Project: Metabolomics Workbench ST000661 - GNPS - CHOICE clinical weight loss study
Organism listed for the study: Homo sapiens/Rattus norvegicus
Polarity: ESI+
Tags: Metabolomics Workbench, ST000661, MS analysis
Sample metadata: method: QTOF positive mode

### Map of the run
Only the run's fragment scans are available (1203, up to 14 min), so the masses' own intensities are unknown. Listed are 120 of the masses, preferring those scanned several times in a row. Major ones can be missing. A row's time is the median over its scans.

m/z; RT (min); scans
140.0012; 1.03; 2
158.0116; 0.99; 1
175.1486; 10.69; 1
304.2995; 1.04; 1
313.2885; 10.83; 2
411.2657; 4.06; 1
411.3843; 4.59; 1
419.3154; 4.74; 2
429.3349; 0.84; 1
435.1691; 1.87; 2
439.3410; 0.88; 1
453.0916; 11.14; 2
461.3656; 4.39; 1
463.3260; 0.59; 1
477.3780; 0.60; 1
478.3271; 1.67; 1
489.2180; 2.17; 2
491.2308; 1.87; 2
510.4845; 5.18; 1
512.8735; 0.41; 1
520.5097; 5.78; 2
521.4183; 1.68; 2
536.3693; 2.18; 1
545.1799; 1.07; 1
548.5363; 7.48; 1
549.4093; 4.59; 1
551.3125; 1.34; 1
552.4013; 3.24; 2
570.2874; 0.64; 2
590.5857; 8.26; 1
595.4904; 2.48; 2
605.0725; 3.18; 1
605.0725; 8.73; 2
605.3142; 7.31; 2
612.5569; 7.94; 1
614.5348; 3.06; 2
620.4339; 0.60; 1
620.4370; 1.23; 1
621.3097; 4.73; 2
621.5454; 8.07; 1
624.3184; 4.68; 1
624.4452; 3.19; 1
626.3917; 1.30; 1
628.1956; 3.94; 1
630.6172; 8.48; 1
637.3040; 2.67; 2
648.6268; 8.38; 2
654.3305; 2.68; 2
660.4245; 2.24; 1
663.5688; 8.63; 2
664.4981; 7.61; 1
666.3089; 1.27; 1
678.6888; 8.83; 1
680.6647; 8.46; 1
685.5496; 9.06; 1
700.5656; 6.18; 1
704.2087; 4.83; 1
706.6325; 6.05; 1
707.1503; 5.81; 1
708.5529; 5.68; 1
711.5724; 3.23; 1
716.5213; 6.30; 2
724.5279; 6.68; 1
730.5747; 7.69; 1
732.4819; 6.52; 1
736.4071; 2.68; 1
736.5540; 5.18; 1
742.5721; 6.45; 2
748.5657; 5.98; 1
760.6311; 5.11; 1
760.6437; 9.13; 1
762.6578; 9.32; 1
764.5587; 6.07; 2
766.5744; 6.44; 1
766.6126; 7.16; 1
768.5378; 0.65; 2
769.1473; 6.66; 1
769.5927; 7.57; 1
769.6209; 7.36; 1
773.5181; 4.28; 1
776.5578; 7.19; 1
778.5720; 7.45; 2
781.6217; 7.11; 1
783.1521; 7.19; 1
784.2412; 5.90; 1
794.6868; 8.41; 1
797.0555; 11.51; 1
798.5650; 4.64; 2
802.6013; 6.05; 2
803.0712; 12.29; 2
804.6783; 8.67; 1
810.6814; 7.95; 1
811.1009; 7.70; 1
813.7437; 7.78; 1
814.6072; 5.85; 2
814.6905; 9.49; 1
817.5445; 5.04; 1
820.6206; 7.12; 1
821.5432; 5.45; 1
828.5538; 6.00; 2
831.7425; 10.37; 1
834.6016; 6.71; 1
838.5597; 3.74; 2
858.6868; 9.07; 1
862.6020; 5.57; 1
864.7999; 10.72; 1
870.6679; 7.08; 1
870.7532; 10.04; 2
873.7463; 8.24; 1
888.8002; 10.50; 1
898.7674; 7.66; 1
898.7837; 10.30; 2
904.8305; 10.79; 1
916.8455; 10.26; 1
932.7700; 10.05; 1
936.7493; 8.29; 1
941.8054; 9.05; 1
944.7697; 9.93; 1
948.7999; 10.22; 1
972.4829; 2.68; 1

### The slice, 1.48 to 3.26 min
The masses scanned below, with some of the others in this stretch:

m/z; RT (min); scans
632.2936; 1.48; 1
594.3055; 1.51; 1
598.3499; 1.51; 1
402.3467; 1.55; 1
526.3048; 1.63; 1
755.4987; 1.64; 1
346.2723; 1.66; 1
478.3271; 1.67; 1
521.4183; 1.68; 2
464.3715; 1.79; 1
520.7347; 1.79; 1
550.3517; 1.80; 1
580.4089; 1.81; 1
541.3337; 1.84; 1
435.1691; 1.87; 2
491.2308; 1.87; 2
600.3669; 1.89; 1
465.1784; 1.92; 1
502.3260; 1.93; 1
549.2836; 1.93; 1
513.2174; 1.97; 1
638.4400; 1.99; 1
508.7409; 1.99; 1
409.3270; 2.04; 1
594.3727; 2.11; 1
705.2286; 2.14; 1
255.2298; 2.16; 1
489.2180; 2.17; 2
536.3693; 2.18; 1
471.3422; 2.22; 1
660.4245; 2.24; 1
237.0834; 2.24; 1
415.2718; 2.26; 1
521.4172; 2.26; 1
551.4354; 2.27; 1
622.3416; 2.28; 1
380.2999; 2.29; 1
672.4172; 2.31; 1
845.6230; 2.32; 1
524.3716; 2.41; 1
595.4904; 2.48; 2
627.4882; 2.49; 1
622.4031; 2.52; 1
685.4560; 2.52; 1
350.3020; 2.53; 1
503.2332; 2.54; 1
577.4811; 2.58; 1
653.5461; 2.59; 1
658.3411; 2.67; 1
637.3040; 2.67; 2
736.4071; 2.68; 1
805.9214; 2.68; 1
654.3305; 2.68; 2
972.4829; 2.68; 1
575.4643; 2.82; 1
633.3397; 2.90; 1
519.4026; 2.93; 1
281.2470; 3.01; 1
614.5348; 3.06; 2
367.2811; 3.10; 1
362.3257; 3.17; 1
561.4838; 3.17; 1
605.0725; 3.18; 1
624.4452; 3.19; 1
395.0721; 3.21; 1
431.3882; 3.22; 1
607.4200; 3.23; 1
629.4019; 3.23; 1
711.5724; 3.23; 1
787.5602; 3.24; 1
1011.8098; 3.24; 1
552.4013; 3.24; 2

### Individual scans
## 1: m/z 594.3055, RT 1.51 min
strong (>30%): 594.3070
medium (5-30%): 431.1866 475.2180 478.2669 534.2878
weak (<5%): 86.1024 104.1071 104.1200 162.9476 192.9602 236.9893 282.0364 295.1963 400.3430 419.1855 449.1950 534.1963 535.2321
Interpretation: Losses from the precursor: C3H9N to 535.2321, C2H4O2 to 534.2878. Small ions: 104.1071 C5H14NO+.

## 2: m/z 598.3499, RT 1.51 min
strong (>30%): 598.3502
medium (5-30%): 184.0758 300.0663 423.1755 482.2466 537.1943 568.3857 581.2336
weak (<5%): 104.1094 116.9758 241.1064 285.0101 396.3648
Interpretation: Tentative composition C31H53NO8P+. Likely class: Glycerophospholipids.
Peak formulas, by exact mass: 184.0758 = C12H10NO+; 241.1064 = C12H17O5+; 396.3648 = C28H46N+; 482.2466 = C28H37NO4P+; 598.3502 = C31H53NO8P+ (precursor)

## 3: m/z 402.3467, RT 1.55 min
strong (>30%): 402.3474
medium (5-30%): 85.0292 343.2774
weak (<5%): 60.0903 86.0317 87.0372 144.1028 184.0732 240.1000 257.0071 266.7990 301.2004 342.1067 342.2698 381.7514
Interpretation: Small ions: 144.1028 C7H14NO2+, 85.0292 C4H5O2+.

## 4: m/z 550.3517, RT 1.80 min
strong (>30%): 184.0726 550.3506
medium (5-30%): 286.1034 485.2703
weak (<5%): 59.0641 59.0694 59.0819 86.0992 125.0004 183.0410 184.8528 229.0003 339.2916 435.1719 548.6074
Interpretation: Candidate ion formulas, none certain: C27H53NO8P+, score 0.08.

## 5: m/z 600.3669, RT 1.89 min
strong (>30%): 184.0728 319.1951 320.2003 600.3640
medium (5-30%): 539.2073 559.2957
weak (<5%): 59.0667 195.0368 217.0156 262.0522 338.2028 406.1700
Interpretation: Tentative composition C31H55NO8P+. This scan alone may not settle the call.
Peak formulas, by exact mass: 184.0728 = C5H15NO4P+; 319.1951 = C22H25NO+•; 600.3640 = C31H55NO8P+ (precursor)

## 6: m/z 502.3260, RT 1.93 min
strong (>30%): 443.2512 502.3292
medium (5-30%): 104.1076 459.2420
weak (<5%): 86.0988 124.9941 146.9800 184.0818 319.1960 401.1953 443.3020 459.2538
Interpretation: Tentative composition C24H50NNaO6P+. The call may need more than this one scan.

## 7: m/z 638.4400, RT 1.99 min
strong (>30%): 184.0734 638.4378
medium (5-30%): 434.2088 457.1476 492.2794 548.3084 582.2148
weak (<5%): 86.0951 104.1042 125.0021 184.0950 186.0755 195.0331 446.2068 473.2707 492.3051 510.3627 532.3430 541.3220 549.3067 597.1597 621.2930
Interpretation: Likely the lipid PS O-26:0 (C32H64NO9P, [M+H]+).
Peak formulas, by exact mass: 184.0734 = C5H15NO4P+; 638.4378 = C32H65NO9P+ (precursor)

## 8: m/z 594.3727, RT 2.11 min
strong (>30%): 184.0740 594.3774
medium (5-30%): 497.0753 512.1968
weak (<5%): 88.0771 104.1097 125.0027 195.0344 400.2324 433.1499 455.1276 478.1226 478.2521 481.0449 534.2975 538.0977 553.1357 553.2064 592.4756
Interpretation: Ion C29H57NO9P+, likely [M+H]+ of C29H56NO9P; structure open. Likely class: Glycerophospholipids.
Peak formulas, by exact mass: 184.0740 = C5H15NO4P+; 594.3774 = C29H57NO9P+ (precursor)

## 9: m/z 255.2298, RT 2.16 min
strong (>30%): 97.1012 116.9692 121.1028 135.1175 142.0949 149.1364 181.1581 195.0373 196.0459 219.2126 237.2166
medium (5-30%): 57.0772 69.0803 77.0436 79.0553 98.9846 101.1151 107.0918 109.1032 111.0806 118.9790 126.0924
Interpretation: The ion is C16H31O2+. This scan alone may not settle the call.

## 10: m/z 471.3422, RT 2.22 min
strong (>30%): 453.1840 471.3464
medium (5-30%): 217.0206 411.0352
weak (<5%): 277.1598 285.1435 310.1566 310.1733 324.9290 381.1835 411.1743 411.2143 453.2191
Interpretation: Tentative composition C28H48NaO4+. Another ion of the same compound would help confirm this.

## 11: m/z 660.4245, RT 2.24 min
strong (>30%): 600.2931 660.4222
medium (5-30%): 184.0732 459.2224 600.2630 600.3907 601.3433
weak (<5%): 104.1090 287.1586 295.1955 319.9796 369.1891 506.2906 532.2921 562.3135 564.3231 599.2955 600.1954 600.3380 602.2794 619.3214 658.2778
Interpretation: Tentative composition C34H63NO9P+. This scan alone may not settle the call.

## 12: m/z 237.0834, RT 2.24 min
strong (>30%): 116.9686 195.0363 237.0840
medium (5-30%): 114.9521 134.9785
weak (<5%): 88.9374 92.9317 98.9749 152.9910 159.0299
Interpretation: Reads as inorganic or metal-containing ion.

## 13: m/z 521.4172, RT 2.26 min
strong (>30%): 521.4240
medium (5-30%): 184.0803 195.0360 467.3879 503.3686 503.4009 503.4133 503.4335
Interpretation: Tentative composition C32H57O5+. This scan alone may not settle the call.

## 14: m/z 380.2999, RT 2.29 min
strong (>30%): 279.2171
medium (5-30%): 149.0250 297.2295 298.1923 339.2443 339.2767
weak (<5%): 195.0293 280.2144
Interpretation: Candidate ion formulas, none certain: C19H42NO6+, score 0.23.

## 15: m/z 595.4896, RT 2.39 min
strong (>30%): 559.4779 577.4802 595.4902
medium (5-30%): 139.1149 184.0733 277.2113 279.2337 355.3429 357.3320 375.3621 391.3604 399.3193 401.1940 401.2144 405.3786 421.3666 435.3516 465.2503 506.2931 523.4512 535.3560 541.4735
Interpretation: Tentative composition C36H67O6+. This scan alone may not settle the call.

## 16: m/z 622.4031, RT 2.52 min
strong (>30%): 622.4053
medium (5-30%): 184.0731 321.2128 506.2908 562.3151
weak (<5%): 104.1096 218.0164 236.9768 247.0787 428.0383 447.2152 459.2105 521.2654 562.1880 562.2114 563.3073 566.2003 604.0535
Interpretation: Tentatively the lipid PC 23:1;O (C31H60NO9P, [M+H]+). Another ion of the same compound would help confirm this.
Peak formulas, by exact mass: 184.0731 = C5H15NO4P+; 506.2908 = C24H45NO8P+; 622.4053 = C31H61NO9P+ (precursor)

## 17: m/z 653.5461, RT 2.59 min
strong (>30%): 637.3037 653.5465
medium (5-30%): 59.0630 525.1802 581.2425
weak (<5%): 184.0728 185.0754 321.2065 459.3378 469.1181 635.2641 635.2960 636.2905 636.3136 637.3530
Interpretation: The ion is C38H73N2O6+. Another ion of the same compound would help confirm this. Some main peaks are unassigned, so the spectrum may be mixed.

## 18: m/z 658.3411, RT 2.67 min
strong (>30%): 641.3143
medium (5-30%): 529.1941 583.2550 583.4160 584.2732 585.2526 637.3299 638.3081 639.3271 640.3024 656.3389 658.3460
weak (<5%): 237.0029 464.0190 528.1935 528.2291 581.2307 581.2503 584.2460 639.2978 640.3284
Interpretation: Candidate ion formulas, none certain: C45H44N3O2+, score 0.23. Losses from the precursor: NH3 to 641.3143.

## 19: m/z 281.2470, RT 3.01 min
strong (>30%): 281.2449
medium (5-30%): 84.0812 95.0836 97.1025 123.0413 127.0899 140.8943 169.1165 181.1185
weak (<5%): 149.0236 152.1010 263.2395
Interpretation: Small ions: 97.1025 C7H13+.

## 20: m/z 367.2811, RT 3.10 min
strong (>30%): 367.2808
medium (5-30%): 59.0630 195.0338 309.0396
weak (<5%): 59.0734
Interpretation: The ion is C20H40NaO4+. Another ion of the same compound would help confirm this.

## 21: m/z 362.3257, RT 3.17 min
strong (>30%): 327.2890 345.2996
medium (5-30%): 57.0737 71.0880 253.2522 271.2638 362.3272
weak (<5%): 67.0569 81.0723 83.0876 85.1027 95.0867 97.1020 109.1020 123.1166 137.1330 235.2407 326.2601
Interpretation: Likely the lipid MG 17:0 (C20H40O4, [M+NH4]+).
Peak formulas, by exact mass: 95.0867 = C7H11+; 253.2522 = C17H33O+; 271.2638 = C17H35O2+ (C3H9NO2 lost); 327.2890 = C20H39O3+ (H2O + NH3 lost); 345.2996 = C20H41O4+ (NH3 lost); 362.3272 = C20H44NO4+ (precursor)

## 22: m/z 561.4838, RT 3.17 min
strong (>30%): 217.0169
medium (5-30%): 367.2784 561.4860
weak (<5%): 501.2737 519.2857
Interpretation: Tentative composition C36H65O4+. This scan alone may not settle the call. Some main peaks are unassigned, so the spectrum may be mixed.

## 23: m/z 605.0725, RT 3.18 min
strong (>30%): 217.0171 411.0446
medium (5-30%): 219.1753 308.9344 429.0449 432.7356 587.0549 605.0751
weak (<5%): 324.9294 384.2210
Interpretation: Candidate ion formulas, none certain: C17H27NaO20P+, score 0.09.

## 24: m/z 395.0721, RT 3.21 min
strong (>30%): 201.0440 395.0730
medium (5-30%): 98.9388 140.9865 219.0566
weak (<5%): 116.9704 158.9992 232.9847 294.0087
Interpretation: Candidate ion formulas, none certain: C17H19N2O5S2+, score 0.64. The first would be C17H18N2O5S2 as [M+H]+.

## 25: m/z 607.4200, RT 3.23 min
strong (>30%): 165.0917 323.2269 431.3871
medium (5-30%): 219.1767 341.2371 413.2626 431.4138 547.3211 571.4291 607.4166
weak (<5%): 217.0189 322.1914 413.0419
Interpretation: Tentative composition C35H59O8+. Another ion of the same compound would help confirm this.
Peak formulas, by exact mass: 165.0917 = C10H13O2+; 431.3871 = C29H51O2+; 607.4166 = C35H59O8+ (precursor)

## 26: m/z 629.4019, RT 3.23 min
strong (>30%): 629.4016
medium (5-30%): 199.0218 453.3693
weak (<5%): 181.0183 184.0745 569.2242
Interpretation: Tentative composition C35H58NaO8+.
Peak formulas, by exact mass: 199.0218 = C6H8NaO6+; 453.3693 = C29H50NaO2+; 629.4016 = C35H58NaO8+ (precursor)

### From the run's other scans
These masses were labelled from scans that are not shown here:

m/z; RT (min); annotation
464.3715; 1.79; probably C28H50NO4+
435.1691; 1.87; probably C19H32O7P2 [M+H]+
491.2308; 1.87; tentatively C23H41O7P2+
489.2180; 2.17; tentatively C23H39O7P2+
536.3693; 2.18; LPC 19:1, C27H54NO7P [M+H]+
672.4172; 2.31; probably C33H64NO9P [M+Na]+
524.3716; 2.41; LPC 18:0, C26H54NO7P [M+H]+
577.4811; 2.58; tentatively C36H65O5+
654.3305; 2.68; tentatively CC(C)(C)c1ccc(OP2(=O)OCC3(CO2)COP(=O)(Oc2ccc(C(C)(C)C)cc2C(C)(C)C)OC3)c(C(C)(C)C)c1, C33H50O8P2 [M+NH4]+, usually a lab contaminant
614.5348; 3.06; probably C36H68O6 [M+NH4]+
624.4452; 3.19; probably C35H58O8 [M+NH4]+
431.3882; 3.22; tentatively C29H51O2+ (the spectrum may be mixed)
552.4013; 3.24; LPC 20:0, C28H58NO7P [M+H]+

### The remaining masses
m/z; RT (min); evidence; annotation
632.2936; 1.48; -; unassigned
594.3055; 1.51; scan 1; unassigned
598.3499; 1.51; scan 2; tentatively C31H53NO8P+
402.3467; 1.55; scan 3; unassigned
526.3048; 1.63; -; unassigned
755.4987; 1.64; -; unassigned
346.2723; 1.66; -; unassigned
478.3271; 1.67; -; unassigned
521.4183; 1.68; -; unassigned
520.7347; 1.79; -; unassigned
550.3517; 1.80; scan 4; unassigned
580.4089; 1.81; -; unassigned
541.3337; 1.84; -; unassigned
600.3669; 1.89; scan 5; tentatively C31H55NO8P+
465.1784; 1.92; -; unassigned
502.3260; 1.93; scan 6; tentatively C24H50NNaO6P+
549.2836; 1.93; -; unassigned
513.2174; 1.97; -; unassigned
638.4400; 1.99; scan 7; likely PS O-26:0, C32H64NO9P [M+H]+
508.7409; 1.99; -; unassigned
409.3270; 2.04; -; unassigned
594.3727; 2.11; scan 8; probably C29H56NO9P [M+H]+
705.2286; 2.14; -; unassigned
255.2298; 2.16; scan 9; probably C16H31O2+
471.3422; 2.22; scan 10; tentatively C28H48NaO4+
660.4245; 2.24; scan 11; tentatively C34H63NO9P+
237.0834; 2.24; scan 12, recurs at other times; probably an inorganic or metal-containing ion (perhaps background, or a peak's tail)
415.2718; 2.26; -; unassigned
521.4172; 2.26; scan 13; tentatively C32H57O5+
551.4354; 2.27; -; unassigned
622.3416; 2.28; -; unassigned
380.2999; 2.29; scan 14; unassigned
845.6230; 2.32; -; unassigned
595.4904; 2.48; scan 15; tentatively C36H67O6+
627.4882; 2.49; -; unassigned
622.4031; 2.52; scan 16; tentatively PC 23:1;O, C31H60NO9P [M+H]+
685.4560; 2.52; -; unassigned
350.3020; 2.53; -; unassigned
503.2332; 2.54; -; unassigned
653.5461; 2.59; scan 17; probably C38H73N2O6+ (the spectrum may be mixed)
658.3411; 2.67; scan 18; unassigned
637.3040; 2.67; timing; probably [M+H]+ of the molecule that gives 654.3305 (C33H50O8P2), usually a lab contaminant
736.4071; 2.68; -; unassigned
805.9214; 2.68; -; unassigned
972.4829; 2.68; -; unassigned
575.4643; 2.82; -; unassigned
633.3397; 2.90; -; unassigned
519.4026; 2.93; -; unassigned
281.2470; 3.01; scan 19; unassigned
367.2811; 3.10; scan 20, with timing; probably [M+Na]+ of the molecule that gives 362.3257 (likely MG 17:0)
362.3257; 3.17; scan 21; likely MG 17:0, C20H40O4 [M+NH4]+
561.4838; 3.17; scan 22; tentatively C36H65O4+ (the spectrum may be mixed)
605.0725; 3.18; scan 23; unassigned
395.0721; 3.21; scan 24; unassigned
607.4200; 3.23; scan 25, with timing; probably [M+H]+ of the molecule that gives 624.4452 (C35H58O8)
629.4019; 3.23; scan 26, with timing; probably [M+Na]+ of the molecule that gives 624.4452 (C35H58O8)
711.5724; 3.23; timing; probably [2M+Na]+ of the molecule that gives 362.3257 (likely MG 17:0)
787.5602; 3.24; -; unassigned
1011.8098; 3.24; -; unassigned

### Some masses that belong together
- At 2.68 min, 2 masses probably come from one molecule, tentatively CC(C)(C)c1ccc(OP2(=O)OCC3(CO2)COP(=O)(Oc2ccc(C(C)(C)C)cc2C(C)(C)C)OC3)c(C(C)(C)C)c1 (C33H50O8P2), usually a lab contaminant: 654.3305 [M+NH4]+ and 637.3040 [M+H]+.
- At 3.17 min, 3 masses probably come from one molecule, likely MG 17:0 (C20H40O4): 362.3257 [M+NH4]+, 367.2811 [M+Na]+ and 711.5724 [2M+Na]+.
- At 3.19 min, 3 masses probably come from one molecule, C35H58O8: 624.4452 [M+NH4]+, 607.4200 [M+H]+ and 629.4019 [M+Na]+.